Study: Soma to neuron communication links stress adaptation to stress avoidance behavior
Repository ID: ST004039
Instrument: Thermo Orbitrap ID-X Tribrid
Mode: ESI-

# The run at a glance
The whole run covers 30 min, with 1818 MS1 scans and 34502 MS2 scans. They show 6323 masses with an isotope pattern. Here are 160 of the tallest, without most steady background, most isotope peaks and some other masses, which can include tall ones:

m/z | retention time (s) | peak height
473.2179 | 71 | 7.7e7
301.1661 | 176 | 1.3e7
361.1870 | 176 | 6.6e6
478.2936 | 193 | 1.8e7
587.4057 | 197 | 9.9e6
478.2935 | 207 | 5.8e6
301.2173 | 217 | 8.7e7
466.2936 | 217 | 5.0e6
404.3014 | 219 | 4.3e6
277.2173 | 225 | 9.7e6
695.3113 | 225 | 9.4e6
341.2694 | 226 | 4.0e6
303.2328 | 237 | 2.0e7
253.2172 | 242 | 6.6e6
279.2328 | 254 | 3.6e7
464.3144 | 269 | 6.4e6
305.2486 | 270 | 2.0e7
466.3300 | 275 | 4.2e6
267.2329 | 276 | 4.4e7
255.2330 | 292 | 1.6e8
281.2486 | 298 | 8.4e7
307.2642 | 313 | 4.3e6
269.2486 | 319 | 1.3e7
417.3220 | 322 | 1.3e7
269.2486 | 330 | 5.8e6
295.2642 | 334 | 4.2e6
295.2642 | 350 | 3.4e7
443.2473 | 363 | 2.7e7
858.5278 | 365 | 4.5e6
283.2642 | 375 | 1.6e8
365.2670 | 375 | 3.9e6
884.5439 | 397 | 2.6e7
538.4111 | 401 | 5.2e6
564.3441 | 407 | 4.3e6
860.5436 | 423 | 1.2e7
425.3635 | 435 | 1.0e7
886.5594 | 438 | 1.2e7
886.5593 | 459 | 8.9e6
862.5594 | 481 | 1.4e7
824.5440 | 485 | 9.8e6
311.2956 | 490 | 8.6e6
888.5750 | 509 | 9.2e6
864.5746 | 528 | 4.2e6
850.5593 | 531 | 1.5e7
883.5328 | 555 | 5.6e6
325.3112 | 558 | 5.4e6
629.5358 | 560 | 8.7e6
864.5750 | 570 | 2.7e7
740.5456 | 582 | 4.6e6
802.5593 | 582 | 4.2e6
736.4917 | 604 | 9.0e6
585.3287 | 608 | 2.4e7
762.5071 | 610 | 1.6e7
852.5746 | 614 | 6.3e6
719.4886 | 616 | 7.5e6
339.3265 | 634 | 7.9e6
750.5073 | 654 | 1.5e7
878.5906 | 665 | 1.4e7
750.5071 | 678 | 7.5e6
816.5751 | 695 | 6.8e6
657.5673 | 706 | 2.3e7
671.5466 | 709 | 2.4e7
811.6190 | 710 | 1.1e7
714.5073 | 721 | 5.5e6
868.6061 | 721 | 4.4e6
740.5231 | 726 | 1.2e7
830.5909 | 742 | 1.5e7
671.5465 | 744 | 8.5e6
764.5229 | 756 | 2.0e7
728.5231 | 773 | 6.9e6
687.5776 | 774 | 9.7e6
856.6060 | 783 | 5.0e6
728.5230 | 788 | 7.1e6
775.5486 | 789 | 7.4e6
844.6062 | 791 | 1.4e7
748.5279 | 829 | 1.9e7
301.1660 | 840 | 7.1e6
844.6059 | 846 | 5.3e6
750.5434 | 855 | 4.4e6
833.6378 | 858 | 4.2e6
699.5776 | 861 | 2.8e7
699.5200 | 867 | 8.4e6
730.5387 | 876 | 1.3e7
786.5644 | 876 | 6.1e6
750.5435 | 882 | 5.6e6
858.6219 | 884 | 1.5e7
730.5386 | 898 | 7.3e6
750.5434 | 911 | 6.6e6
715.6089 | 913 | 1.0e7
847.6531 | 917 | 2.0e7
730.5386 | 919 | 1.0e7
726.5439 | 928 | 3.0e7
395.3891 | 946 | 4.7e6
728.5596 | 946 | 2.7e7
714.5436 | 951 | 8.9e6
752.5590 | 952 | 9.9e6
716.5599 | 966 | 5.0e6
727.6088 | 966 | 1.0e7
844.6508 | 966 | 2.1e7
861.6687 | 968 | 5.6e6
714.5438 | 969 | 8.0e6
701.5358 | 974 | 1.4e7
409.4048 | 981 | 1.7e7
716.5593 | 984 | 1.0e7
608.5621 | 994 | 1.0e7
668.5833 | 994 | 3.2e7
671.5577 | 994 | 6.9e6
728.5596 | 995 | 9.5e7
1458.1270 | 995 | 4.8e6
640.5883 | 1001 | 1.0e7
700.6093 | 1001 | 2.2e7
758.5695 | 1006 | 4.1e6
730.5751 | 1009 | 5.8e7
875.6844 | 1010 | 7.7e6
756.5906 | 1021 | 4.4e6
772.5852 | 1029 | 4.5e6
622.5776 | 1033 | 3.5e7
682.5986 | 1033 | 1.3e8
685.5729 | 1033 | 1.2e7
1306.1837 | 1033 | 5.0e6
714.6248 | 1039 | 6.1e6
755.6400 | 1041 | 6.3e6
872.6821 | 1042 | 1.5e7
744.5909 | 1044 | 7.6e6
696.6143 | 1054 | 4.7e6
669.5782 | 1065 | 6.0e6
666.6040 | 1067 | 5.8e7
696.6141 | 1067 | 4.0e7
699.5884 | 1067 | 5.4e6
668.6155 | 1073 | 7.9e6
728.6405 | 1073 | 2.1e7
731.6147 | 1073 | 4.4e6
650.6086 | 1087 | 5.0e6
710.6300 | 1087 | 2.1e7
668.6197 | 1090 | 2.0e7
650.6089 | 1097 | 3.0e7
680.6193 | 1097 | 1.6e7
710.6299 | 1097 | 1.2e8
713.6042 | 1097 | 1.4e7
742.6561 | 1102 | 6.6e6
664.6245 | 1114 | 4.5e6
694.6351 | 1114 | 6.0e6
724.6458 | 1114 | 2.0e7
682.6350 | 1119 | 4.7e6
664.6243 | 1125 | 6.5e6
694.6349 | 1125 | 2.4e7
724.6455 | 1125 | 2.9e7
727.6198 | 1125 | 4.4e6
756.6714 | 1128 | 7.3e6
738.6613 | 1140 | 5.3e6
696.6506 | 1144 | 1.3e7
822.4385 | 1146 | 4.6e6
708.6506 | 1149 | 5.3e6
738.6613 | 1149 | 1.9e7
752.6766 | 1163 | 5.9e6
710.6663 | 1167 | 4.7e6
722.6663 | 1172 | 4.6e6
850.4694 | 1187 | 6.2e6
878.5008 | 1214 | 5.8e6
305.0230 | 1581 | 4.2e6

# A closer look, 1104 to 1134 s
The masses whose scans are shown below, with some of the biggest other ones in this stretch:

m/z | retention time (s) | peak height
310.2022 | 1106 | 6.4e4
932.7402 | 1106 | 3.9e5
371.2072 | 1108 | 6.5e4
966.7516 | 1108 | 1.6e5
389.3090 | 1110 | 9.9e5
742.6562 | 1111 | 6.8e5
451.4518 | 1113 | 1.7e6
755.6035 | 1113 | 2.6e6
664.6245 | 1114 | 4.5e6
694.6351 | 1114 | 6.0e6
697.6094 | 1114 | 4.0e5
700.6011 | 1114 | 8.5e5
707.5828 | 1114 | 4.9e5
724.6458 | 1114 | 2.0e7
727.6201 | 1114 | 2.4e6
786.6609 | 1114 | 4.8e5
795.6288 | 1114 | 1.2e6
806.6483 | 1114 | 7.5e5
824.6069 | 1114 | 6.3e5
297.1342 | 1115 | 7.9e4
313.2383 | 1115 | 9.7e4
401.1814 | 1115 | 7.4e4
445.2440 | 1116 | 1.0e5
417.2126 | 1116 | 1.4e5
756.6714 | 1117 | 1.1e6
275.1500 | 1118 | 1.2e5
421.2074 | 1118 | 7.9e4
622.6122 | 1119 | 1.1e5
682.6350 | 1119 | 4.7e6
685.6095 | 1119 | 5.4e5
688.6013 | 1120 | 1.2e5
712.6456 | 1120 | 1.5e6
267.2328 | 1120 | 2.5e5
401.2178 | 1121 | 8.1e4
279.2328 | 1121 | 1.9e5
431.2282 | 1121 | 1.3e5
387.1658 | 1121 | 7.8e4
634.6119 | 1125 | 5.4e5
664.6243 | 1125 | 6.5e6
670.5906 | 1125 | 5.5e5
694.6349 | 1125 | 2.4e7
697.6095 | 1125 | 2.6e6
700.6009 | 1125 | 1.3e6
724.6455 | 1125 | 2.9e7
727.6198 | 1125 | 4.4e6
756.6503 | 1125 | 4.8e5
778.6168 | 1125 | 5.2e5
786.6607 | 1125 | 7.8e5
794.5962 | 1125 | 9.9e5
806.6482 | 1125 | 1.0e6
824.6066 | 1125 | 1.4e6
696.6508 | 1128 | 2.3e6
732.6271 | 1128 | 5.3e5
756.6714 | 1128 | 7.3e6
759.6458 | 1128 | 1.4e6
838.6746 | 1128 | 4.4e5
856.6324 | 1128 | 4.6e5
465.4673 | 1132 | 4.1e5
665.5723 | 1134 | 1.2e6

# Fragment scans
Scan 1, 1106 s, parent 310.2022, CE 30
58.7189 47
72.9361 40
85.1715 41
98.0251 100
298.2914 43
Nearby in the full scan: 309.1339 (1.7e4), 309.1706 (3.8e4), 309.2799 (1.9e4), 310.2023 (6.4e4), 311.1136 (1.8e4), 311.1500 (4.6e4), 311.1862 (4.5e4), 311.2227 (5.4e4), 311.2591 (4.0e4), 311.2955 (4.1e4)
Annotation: Tentative composition C17H28NO4-. Some main peaks are unassigned, so the spectrum may be mixed.

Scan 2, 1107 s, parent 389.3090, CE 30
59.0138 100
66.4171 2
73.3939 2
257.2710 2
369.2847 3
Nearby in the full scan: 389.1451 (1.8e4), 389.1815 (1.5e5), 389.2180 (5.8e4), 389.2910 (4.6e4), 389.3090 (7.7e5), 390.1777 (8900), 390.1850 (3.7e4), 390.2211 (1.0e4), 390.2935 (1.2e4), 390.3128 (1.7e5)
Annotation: Tentative composition C22H45O3S-. (p = 0.54).
Assigned peaks: 59.0138 C2H3O2-

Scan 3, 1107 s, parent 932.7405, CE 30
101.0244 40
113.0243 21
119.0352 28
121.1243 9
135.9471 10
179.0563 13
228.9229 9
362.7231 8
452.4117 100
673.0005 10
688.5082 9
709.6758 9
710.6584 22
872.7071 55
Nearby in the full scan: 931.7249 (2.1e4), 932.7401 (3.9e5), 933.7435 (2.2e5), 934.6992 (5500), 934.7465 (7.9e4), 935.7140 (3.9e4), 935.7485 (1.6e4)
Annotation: A weak lead: HexCer 45:0;O4, C51H101NO10, [M+HCOO]-. This scan alone may not settle the call. (p = 0.67).
Assigned peaks: 452.4117 C28H54NO3-; 179.0563 C6H11O6-; 119.0352 C4H7O4-; 113.0243 C5H5O3-; 101.0244 C4H5O3-

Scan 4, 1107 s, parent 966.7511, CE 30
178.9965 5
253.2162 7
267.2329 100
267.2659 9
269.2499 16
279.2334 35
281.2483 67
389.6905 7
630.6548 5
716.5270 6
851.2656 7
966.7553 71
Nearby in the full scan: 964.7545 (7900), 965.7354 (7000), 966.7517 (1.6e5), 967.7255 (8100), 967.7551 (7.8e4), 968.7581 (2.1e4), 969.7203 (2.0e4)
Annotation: Ion C56H105NO9P-, likely [M-H]- of C56H106NO9P; structure open. (p = 0.78). Class: Glycerophospholipids.
Assigned peaks: 966.7553 C56H105NO9P- precursor; 630.6548 C43H84NO-; 281.2483 C18H33O2-; 279.2334 C18H31O2-; 267.2329 C17H31O2-
Ranked candidates for C56H106NO9P [M-H]-: CCCCCCCC=CCCCCCCCC(=O)OCC(COP(=O)(O)OCCNC(=O)CCCCCCCCCCCCCCC)OC(=O)CCCCCCCC=CCCCCCCCC (in silico) 6%; CCCCCCCCC=CCCCCCCCC(=O)NCCOP(=O)(O)OCC(COC(=O)CCCCCCCC=CCCCCCCCC)OC(=O)CCCCCCCCCCCCCC 5%; CCCCCC=CCC=CCCCCCCCC(=O)OCC(COP(=O)(O)OCCNC(=O)CCCCCCCCCCCCCCC)OC(=O)CCCCCCCCCCCCCCCC 3%; none of these 86%

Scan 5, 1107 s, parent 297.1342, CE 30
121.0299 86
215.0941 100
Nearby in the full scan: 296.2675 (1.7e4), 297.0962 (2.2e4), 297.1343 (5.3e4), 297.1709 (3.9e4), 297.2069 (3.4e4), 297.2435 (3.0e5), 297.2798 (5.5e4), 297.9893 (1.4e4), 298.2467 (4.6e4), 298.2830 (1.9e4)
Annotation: Tentative composition C15H21O6-. This scan alone may not settle the call. The spectrum may be mixed.

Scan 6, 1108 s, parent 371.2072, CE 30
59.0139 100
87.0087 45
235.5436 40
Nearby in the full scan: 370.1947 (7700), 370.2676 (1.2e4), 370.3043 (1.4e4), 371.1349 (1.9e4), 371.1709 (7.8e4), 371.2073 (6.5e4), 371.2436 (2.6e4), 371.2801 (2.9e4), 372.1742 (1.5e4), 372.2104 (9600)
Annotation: Tentative composition C19H31O7-. (p = 0.62) The spectrum may be mixed.
Assigned peaks: 87.0087 C3H3O3-; 59.0139 C2H3O2-

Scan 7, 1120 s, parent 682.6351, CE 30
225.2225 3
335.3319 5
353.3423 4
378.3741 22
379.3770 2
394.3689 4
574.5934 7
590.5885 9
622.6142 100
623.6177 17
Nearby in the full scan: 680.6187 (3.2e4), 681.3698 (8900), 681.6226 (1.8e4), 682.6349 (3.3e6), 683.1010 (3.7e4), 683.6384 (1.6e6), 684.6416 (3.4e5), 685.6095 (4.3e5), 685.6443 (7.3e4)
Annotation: Lipid Cer 40:0;O2 (C40H81NO3, [M+CH3COO]-); chains and positions are not fixed. (p = 0.96).
Assigned peaks: 622.6142 C40H80NO3- (loss of C2H4O2); 590.5885 C39H76NO2- (loss of C3H8O3); 574.5934 C39H76NO-; 394.3689 C25H48NO2-; 378.3741 C25H48NO-; 335.3319 C23H43O-

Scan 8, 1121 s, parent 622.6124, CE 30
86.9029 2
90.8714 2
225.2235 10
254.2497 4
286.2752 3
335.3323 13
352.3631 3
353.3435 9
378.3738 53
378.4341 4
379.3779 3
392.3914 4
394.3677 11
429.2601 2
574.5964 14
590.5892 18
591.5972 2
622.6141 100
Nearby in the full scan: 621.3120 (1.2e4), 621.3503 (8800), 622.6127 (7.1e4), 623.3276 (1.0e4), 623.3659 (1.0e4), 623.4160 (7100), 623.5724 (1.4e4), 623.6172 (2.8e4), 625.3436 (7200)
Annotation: Comes out with scan 7, and together they fit one molecule, C40H81NO3, as [M+CH3COO]- there and [M-H]- here. The ion is then C40H80NO3-.
Assigned peaks: 622.6141 C40H80NO3- precursor; 590.5892 C39H76NO2- (loss of CH4O); 378.3738 C25H48NO-; 353.3435 C23H45O2-; 335.3323 C23H43O-; 286.2752 C17H36NO2-; 254.2497 C16H32NO-

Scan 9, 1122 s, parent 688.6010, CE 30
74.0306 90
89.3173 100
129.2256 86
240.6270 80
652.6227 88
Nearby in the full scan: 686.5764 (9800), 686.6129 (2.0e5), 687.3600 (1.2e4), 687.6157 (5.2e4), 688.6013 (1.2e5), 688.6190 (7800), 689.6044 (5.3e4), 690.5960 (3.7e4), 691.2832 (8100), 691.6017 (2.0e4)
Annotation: Composition C41H83ClNO4-; not identified further. This ion alone may not settle the call. Some main peaks are unassigned, so the spectrum may be mixed.

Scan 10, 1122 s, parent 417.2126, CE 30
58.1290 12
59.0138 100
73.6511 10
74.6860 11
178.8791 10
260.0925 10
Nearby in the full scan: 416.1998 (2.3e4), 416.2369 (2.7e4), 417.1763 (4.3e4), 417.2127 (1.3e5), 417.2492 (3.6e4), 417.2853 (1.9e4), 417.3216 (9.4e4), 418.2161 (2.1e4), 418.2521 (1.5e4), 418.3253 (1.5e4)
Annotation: Tentative composition C20H33O9-. (p = 0.58) The spectrum may be mixed.
Assigned peaks: 59.0138 C2H3O2-

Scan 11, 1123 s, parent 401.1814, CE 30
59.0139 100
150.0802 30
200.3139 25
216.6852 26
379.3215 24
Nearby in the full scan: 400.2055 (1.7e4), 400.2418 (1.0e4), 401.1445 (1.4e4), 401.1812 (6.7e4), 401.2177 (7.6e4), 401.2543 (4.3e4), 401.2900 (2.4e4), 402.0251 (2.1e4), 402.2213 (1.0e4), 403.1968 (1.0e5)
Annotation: Tentative composition C19H29O9-. Some main peaks are unassigned, so the spectrum may be mixed. The spectrum may be mixed.

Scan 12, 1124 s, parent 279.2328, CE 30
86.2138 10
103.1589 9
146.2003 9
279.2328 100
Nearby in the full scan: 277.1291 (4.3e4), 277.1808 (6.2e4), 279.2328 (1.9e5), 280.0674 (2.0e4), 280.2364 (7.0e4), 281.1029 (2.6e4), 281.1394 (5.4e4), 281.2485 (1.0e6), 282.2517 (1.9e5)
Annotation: Tentative composition C18H31O2-. May be an in-source fragment.

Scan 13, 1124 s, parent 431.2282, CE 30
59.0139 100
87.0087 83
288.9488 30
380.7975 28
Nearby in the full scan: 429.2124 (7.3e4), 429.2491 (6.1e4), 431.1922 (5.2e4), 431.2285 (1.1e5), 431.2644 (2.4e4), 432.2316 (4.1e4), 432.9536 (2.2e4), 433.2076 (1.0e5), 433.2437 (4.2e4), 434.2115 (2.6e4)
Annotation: Tentative composition C21H35O9-. (p = 0.72).
Assigned peaks: 87.0087 C3H3O3-; 59.0139 C2H3O2-

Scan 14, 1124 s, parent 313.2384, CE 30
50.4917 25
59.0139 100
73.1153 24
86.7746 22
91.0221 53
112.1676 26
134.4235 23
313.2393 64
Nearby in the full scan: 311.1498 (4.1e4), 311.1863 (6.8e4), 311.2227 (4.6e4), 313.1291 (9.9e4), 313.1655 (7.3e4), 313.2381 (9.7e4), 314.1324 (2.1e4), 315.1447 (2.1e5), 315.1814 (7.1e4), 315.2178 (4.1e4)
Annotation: Tentative composition C18H33O4-. This scan alone may not settle the call. Some main peaks are unassigned, so the spectrum may be mixed. The spectrum may be mixed.

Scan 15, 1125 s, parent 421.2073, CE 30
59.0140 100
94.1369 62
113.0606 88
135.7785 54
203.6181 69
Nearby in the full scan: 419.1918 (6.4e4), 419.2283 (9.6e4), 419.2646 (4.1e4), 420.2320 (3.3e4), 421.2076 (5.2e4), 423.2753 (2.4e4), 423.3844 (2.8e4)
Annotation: Composition C19H33O10-; not identified further. This ion alone may not settle the call. (p = 0.94).
Assigned peaks: 113.0606 C6H9O2-; 59.0140 C2H3O2-

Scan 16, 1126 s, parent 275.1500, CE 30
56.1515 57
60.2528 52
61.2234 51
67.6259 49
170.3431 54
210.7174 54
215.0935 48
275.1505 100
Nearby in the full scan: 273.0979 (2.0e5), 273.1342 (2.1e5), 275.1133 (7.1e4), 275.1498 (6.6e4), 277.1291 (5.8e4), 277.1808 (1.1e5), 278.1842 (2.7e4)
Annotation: Tentative composition C13H23O6-. This scan alone may not settle the call. Some main peaks are unassigned, so the spectrum may be mixed. The spectrum may be mixed.

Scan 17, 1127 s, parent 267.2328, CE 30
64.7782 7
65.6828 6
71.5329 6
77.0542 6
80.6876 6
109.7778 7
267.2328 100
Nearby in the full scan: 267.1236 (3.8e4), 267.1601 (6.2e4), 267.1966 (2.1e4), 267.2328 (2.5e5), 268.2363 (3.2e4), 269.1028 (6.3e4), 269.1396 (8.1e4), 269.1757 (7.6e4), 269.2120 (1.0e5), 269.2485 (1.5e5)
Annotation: Composition C17H31O2-; not identified further. This scan alone may not settle the call.

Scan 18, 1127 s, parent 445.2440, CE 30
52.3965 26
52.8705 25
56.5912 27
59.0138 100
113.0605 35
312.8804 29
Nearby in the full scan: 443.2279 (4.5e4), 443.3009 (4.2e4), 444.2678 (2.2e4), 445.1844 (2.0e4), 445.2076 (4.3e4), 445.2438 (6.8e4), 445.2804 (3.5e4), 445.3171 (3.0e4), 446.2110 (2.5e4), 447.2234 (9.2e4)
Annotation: Tentative composition C22H37O9-. This scan alone may not settle the call. (p = 0.74) The spectrum may be mixed.
Assigned peaks: 113.0605 C6H9O2-; 59.0138 C2H3O2-

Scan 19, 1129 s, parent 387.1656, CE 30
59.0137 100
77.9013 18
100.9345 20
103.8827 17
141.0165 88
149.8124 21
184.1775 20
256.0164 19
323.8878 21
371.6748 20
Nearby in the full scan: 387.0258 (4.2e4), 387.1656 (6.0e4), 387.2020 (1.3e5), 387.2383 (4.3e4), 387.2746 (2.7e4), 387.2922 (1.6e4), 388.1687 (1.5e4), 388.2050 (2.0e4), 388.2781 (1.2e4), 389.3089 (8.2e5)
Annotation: Tentative composition C18H27O9-. This scan alone may not settle the call. Some main peaks are unassigned, so the spectrum may be mixed. The spectrum may be mixed.

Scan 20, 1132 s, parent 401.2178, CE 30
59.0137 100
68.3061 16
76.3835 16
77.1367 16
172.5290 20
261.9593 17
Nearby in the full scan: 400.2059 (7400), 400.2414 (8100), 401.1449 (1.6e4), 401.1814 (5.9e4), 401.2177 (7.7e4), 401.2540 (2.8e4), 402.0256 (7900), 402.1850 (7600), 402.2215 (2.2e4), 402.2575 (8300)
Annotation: Composition C20H33O8-; not identified further. This scan alone may not settle the call. (p = 0.98) The spectrum may be mixed.
Assigned peaks: 59.0137 C2H3O2-

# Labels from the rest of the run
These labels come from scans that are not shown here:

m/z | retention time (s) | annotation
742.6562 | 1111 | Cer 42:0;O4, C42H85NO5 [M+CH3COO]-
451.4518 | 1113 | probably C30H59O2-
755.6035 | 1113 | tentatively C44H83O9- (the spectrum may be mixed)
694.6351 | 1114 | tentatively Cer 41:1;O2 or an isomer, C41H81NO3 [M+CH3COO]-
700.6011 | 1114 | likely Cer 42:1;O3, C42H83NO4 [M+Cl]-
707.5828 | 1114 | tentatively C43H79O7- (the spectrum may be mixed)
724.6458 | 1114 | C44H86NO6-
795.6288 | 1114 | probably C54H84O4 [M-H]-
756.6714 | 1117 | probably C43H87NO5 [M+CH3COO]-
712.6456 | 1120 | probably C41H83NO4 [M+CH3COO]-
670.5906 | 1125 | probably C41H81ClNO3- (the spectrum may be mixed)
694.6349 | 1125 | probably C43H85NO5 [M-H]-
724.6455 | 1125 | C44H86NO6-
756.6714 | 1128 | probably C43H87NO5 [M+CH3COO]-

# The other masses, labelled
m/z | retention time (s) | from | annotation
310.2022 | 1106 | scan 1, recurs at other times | tentatively C17H28NO4- (the spectrum may be mixed) (perhaps background, or a peak's tail)
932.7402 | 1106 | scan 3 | tentatively HexCer 45:0;O4, C51H101NO10 [M+HCOO]-
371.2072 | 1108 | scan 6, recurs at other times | tentatively C19H31O7- (the spectrum may be mixed) (perhaps background, or a peak's tail)
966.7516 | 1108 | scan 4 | probably C56H106NO9P [M-H]-
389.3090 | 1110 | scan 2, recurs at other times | tentatively C22H45O3S- (perhaps background, or a peak's tail)
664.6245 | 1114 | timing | probably [M-H]- of the molecule that gives 700.6011 (likely Cer 42:1;O3)
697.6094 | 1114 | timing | probably [M+NO3]- of the molecule that gives 694.6351 (tentatively Cer 41:1;O2 or an isomer)
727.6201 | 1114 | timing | probably [M+NO3]- of the molecule that gives 700.6011 (likely Cer 42:1;O3)
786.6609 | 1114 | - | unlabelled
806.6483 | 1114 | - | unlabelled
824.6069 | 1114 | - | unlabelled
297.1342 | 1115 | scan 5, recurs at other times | tentatively C15H21O6- (the spectrum may be mixed) (perhaps background, or a peak's tail)
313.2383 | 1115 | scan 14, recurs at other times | tentatively C18H33O4- (the spectrum may be mixed) (perhaps background, or a peak's tail)
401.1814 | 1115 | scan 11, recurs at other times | tentatively C19H29O9- (the spectrum may be mixed) (perhaps background, or a peak's tail)
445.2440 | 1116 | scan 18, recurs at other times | tentatively C22H37O9- (the spectrum may be mixed) (perhaps background, or a peak's tail)
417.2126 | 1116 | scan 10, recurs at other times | tentatively C20H33O9- (the spectrum may be mixed) (perhaps background, or a peak's tail)
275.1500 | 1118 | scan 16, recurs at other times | tentatively C13H23O6- (the spectrum may be mixed) (perhaps background, or a peak's tail)
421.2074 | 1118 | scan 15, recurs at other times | probably C19H33O10- (perhaps background, or a peak's tail)
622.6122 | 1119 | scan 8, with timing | probably [M-H]- of the molecule that gives 682.6350 (Cer 40:0;O2)
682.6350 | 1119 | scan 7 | Cer 40:0;O2, C40H81NO3 [M+CH3COO]-
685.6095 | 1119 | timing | probably [M+NO3]- of the molecule that gives 682.6350 (Cer 40:0;O2)
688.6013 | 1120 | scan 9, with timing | probably [M+Cl]- of the molecule that gives 712.6456 (C41H83NO4)
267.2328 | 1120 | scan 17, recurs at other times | probably C17H31O2- (perhaps background, or a peak's tail)
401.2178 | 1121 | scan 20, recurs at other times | probably C20H33O8- (the spectrum may be mixed) (perhaps background, or a peak's tail)
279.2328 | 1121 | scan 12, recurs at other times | tentatively C18H31O2- (perhaps background, or a peak's tail)
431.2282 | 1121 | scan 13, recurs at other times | tentatively C21H35O9- (perhaps background, or a peak's tail)
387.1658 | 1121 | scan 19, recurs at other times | tentatively C18H27O9- (the spectrum may be mixed) (perhaps background, or a peak's tail)
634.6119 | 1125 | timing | probably [M-H]- of the molecule that gives 670.5906 (C41H81NO3)
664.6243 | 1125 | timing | probably [M-H]- of the molecule that gives 724.6455 (C42H83NO4)
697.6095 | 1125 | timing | probably [M+NO3]- of the molecule that gives 670.5906 (C41H81NO3)
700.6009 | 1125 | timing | probably [M+Cl]- of the molecule that gives 724.6455 (C42H83NO4)
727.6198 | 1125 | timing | probably [M+NO3]- of the molecule that gives 724.6455 (C42H83NO4)
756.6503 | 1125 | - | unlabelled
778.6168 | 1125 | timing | probably [M+CF3COO]- of the molecule that gives 724.6455 (C42H83NO4)
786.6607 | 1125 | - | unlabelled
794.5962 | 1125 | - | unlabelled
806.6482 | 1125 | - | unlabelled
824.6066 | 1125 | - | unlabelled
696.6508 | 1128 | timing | probably [M-H]- of the molecule that gives 756.6714 (C43H87NO5)
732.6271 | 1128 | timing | probably [M+Cl]- of the molecule that gives 756.6714 (C43H87NO5)
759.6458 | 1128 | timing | probably [M+NO3]- of the molecule that gives 756.6714 (C43H87NO5)
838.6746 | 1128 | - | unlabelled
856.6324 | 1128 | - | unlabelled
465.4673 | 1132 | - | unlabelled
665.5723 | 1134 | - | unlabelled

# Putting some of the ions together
- At 1114 s, 3 masses probably come from one molecule, likely Cer 42:1;O3 (C42H83NO4): 700.6011 [M+Cl]-, 664.6245 [M-H]- and 727.6201 [M+NO3]-.
- At 1114 s, 2 masses probably come from one molecule, tentatively Cer 41:1;O2 or an isomer (C41H81NO3): 694.6351 [M+CH3COO]- and 697.6094 [M+NO3]-.
- At 1119 s, 3 masses probably come from one molecule, Cer 40:0;O2 (C40H81NO3): 682.6350 [M+CH3COO]-, 622.6122 [M-H]- and 685.6095 [M+NO3]-.
- At 1120 s, 2 masses probably come from one molecule, C41H83NO4: 712.6456 [M+CH3COO]- and 688.6013 [M+Cl]-.
- At 1125 s, 5 masses probably come from one molecule, C42H83NO4: 724.6455 [M+CH3COO]-, 664.6243 [M-H]-, 700.6009 [M+Cl]-, 727.6198 [M+NO3]- and 778.6168 [M+CF3COO]-.
- At 1125 s, 3 masses probably come from one molecule, C41H81NO3: 670.5906 [M+Cl]-, 634.6119 [M-H]- and 697.6095 [M+NO3]-.
- At 1128 s, 4 masses probably come from one molecule, C43H87NO5: 756.6714 [M+CH3COO]-, 696.6508 [M-H]-, 732.6271 [M+Cl]- and 759.6458 [M+NO3]-.